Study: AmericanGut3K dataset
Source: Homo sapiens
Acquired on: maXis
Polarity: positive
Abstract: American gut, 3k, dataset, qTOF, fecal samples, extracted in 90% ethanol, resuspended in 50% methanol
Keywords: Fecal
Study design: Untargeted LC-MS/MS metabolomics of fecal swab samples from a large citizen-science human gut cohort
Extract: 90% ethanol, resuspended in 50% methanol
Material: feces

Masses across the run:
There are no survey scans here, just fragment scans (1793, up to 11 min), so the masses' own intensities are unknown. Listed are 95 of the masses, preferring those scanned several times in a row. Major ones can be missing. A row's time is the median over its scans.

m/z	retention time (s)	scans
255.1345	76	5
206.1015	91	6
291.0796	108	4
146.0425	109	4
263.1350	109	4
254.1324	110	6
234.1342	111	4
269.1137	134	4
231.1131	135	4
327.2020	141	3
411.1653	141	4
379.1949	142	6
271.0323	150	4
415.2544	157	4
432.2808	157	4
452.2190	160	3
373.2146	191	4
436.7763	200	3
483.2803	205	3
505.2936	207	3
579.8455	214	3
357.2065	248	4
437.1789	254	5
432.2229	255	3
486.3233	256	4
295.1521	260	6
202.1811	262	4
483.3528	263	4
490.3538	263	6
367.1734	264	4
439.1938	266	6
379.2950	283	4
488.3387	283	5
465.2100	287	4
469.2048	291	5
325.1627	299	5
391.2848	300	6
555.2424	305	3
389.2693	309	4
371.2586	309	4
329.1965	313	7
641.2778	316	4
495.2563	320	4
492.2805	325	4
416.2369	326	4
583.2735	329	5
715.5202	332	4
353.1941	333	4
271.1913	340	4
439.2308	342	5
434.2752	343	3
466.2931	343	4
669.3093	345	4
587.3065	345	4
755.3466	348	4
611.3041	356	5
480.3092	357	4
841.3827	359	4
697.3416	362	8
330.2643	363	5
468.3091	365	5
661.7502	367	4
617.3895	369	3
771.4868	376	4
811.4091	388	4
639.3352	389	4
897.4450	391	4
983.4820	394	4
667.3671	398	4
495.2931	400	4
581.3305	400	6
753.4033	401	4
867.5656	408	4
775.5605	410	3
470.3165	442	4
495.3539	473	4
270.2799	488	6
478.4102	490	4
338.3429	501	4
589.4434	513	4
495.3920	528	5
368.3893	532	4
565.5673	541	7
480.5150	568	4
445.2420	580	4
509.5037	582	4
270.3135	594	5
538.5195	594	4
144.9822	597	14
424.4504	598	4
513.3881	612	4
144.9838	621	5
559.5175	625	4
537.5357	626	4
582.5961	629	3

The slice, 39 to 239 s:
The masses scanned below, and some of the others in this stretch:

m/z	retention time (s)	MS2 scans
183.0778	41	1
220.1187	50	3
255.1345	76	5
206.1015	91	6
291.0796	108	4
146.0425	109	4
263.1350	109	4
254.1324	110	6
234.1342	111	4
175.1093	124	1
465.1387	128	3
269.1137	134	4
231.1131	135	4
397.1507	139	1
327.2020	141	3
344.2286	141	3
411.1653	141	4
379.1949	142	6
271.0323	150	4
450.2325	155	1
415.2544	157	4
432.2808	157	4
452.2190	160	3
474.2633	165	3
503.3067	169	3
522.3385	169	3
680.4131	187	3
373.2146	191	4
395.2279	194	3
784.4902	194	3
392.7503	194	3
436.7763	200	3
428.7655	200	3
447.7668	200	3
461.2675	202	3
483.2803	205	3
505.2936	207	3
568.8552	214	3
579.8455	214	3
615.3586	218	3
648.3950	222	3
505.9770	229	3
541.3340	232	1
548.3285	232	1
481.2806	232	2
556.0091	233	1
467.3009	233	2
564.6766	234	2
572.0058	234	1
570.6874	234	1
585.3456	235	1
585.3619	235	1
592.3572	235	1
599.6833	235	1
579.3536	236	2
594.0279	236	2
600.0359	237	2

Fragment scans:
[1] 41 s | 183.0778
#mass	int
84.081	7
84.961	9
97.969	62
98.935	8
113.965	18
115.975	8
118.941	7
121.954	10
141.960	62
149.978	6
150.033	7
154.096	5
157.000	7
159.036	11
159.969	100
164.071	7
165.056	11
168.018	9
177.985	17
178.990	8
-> Likely inorganic or metal-containing ion. Confidence 0.80.

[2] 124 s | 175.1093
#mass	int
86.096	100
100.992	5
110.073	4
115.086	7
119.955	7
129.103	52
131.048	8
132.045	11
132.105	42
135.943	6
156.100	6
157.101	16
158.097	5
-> Precursor loses CH2O2 to 129.103. Fragments with one fitting formula: 86.096 C5H12N+. Possible markers: 86.096 (leucine or isoleucine immonium).

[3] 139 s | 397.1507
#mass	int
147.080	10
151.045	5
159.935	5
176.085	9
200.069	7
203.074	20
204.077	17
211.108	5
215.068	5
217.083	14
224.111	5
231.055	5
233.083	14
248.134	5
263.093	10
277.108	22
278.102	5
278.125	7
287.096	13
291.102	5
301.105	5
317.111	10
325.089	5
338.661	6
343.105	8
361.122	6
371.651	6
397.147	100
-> Ion formula probably C19H25O9+. This scan alone may not settle the call.

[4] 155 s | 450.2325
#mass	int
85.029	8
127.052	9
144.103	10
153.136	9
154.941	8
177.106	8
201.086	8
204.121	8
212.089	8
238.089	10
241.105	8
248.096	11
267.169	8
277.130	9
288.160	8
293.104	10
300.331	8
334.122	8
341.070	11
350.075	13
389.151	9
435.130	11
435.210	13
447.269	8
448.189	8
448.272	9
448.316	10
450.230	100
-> Ion formula probably C19H33N5NaO6+. This ion alone may not settle the call. Confidence 0.56.
Peaks:
  450.230: C19H33N5NaO6+ precursor
  435.210: C18H30N5NaO6+•
  334.122: C13H19N4NaO5+•
  288.160: C17H22NO3+
  267.169: C14H23N2O3+ loss of C5H10N3NaO3
  248.096: C5H15N5NaO5+
  201.086: C8H13N2O4+
  153.136: C7H18N2Na+
  85.029: C4H5O2+

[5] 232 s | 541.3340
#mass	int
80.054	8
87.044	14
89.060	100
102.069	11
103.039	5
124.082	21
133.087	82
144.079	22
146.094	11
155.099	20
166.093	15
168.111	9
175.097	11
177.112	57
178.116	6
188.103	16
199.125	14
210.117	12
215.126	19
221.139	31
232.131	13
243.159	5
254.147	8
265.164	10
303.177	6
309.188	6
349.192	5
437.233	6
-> Fragments with one fitting formula: 103.039 C4H7O3+, 89.060 C4H9O2+, 87.044 C4H7O2+. Possible markers: 89.060 (polyethylene glycol unit).

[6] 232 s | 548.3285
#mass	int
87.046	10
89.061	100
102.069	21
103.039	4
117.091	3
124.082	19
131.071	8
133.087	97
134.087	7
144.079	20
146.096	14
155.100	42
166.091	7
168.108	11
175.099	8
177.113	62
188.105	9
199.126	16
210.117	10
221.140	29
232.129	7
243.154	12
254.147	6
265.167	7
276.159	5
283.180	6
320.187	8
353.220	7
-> Ion formula probably C23H50NO13+. This scan alone may not settle the call.

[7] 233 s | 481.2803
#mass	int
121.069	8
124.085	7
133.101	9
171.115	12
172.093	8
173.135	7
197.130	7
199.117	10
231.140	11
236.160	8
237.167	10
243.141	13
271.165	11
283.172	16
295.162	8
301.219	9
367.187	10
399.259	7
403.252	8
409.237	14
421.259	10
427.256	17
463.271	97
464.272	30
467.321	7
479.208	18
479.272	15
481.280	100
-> Ion formula probably C26H41O8+. This scan alone may not settle the call.

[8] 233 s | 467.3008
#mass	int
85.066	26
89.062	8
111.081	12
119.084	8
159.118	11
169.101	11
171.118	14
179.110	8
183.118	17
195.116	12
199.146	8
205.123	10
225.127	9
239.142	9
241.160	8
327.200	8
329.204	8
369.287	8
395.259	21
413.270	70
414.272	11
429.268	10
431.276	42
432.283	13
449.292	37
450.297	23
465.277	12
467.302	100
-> Ion formula probably C26H43O7+. Confidence 0.88. Likely class: Steroids and steroid derivatives.
Peaks:
  467.302: C26H43O7+ precursor
  450.297: C26H42O6+•
  431.276: C26H39O5+ loss of 2 H2O
  413.270: C26H37O4+ loss of 3 H2O
  395.259: C26H35O3+
  239.142: C17H19O+
  225.127: C16H17O+
  205.123: C13H17O2+
  195.116: C15H15+
  169.101: C13H13+
  159.118: C12H15+
  119.084: C9H11+
  85.066: C5H9O+

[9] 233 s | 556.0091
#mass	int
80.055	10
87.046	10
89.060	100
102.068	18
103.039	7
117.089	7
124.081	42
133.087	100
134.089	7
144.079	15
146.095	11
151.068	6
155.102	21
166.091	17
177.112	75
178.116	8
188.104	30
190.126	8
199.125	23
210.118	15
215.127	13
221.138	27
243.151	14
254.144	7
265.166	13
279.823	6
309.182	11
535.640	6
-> Fragments with one fitting formula: 103.039 C4H7O3+, 89.060 C4H9O2+. Possible markers: 89.060 (polyethylene glycol unit).

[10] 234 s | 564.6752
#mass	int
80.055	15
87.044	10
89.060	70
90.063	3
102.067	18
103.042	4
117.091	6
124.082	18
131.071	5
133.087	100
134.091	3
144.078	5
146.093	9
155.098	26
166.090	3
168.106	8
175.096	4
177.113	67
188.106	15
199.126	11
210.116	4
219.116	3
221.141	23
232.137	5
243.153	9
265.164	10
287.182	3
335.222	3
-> Fragments with one fitting formula: 117.091 C6H13O2+, 89.060 C4H9O2+, 87.044 C4H7O2+. Possible markers: 89.060 (polyethylene glycol unit).

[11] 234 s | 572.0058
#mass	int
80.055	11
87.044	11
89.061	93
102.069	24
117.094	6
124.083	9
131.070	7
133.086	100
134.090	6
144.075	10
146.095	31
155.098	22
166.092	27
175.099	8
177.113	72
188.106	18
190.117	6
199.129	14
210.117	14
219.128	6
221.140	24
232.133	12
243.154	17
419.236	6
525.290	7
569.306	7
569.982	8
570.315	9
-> Fragments with one fitting formula: 146.095 C10H12N+, 131.070 C6H11O3+, 87.044 C4H7O2+.

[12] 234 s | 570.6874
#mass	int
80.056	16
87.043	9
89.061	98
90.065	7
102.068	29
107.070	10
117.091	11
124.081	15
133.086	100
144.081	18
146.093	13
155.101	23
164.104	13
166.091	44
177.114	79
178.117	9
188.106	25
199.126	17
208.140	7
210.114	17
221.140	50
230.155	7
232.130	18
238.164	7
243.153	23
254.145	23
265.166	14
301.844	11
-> Fragments with one fitting formula: 144.081 C10H10N+, 117.091 C6H13O2+, 107.070 C4H11O3+, 87.043 C4H7O2+.

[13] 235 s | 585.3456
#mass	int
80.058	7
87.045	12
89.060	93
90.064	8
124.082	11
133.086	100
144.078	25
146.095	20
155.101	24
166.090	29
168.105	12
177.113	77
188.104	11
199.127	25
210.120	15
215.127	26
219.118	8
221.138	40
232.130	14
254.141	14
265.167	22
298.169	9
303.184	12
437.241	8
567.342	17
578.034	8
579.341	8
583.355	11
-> Likely formula C27H52O13 ([M+H]+, ion C27H53O13+). This scan alone may not settle the call. Confidence 0.70.
Peaks:
  221.138: C10H21O5+
  215.127: C11H19O4+
  89.060: C4H9O2+
Chance of each structure for C27H52O13 [M+H]+:
  24% C#CCOCCOCCOCCOCCOCCOCCOCCOCCOCCOCCOCCOCCO
  76% other

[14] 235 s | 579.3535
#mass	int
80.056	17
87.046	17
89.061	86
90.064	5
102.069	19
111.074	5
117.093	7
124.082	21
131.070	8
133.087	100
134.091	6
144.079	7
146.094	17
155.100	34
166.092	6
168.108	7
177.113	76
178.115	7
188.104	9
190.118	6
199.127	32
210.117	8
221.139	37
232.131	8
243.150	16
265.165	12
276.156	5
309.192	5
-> Ion formula probably C32H51O9+. This scan alone may not settle the call. Confidence 0.86.
Peaks:
  265.165: C12H25O6+
  131.070: C6H11O3+

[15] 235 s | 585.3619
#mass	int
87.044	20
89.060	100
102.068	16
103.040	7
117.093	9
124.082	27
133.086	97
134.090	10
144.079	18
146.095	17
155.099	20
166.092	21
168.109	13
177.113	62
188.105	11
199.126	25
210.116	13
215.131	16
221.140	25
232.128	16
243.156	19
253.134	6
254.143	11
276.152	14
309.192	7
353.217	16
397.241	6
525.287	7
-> Fragments with one fitting formula: 89.060 C4H9O2+, 87.044 C4H7O2+. Possible markers: 89.060 (polyethylene glycol unit).

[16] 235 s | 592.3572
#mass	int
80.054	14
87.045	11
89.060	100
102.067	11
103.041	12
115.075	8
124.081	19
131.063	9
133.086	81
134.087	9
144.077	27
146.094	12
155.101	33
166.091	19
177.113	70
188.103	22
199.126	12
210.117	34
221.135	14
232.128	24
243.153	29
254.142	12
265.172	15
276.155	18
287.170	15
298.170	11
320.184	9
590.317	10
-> Fragments with one fitting formula: 89.060 C4H9O2+, 87.045 C4H7O2+. Possible markers: 89.060 (polyethylene glycol unit).

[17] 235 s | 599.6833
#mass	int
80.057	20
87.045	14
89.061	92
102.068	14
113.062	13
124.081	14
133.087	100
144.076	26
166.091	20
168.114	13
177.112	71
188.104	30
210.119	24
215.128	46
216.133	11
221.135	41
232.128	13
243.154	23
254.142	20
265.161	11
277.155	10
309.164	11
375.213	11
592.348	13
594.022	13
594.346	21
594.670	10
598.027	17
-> Fragments with one fitting formula: 144.076 C5H10N3O2+, 87.045 C4H7O2+.

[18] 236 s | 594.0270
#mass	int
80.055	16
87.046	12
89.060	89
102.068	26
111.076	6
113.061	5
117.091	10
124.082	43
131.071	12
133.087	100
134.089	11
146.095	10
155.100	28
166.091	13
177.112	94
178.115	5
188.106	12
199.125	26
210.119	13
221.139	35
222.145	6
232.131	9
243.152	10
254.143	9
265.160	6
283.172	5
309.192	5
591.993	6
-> Fragments with one fitting formula: 146.095 C10H12N+, 117.091 C6H13O2+, 89.060 C4H9O2+. Possible markers: 89.060 (polyethylene glycol unit).

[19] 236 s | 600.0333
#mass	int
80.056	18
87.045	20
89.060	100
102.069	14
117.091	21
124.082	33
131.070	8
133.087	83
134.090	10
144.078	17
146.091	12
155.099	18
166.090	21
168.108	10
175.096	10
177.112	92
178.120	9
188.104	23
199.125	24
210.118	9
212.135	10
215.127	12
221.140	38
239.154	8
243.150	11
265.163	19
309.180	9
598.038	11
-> Fragments with one fitting formula: 146.091 C5H12N3O2+, 117.091 C6H13O2+, 89.060 C4H9O2+, 87.045 C4H7O2+. Possible markers: 89.060 (polyethylene glycol unit).

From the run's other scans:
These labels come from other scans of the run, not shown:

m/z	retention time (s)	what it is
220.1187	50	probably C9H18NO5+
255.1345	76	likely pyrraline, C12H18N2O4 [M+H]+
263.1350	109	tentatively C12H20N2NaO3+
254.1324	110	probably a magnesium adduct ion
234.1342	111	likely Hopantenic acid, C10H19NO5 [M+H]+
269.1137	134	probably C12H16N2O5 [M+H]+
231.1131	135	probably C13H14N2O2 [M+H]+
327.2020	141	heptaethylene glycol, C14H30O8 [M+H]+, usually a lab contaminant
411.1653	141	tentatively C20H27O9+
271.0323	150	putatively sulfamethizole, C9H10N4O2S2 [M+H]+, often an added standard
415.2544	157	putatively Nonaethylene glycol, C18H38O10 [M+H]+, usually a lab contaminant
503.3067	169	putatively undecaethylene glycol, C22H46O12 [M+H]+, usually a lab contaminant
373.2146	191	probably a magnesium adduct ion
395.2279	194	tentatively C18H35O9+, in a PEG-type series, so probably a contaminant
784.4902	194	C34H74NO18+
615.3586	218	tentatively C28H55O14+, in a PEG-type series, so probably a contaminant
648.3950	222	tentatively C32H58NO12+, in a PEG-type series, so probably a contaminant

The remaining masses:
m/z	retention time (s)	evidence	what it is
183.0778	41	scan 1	probably an inorganic or metal-containing ion
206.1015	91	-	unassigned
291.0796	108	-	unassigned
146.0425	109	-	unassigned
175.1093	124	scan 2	unassigned
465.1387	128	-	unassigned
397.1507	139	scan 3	tentatively C19H25O9+
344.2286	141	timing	probably [M+NH4]+ of the molecule that gives 327.2020 (heptaethylene glycol), usually a lab contaminant
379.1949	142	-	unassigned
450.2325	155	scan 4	tentatively C19H33N5NaO6+
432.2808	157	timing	probably [M+NH4]+ of the molecule that gives 415.2544 (putatively Nonaethylene glycol), usually a lab contaminant
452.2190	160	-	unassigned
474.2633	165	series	probably an ethoxylated polymer, in a series 44.026 Da apart in neutral mass
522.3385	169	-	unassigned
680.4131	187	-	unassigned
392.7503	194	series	probably an ethoxylated polymer, in a series 44.026 Da apart in neutral mass
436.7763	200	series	probably an ethoxylated polymer, in a series 44.026 Da apart in neutral mass
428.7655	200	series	probably an ethoxylated polymer, in a series 44.026 Da apart in neutral mass
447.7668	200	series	probably an ethoxylated polymer, in a series 44.026 Da apart in neutral mass
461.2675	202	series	probably an ethoxylated polymer, in a series 44.026 Da apart in neutral mass
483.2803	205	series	probably an ethoxylated polymer, in a series 44.026 Da apart in neutral mass
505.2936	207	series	probably an ethoxylated polymer, in a series 44.026 Da apart in neutral mass
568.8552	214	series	probably an ethoxylated polymer, in a series 44.026 Da apart in neutral mass
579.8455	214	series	probably an ethoxylated polymer, in a series 44.026 Da apart in neutral mass
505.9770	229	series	probably an ethoxylated polymer, in a series 44.026 Da apart in neutral mass
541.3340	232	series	probably an ethoxylated polymer, in a series 44.026 Da apart in neutral mass
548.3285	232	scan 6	tentatively C23H50NO13+
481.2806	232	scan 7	tentatively C26H41O8+
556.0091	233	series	probably an ethoxylated polymer, in a series 44.026 Da apart in neutral mass
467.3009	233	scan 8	tentatively C26H43O7+
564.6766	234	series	probably an ethoxylated polymer, in a series 44.026 Da apart in neutral mass
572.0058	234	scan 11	unassigned
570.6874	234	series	probably an ethoxylated polymer, in a series 44.026 Da apart in neutral mass
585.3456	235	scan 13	probably C27H52O13 [M+H]+, in a PEG-type series, so probably a contaminant
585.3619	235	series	probably an ethoxylated polymer, in a series 44.026 Da apart in neutral mass
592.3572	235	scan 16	unassigned
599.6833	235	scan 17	unassigned
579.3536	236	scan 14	tentatively C32H51O9+, in a PEG-type series, so probably a contaminant
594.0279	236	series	probably an ethoxylated polymer, in a series 44.026 Da apart in neutral mass
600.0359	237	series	probably an ethoxylated polymer, in a series 44.026 Da apart in neutral mass

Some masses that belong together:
- At 141 s, 2 masses probably come from one molecule, heptaethylene glycol (C14H30O8), usually a lab contaminant: 327.2020 [M+H]+ and 344.2286 [M+NH4]+.
- At 157 s, 2 masses probably come from one molecule, putatively Nonaethylene glycol (C18H38O10), usually a lab contaminant: 415.2544 [M+H]+ and 432.2808 [M+NH4]+.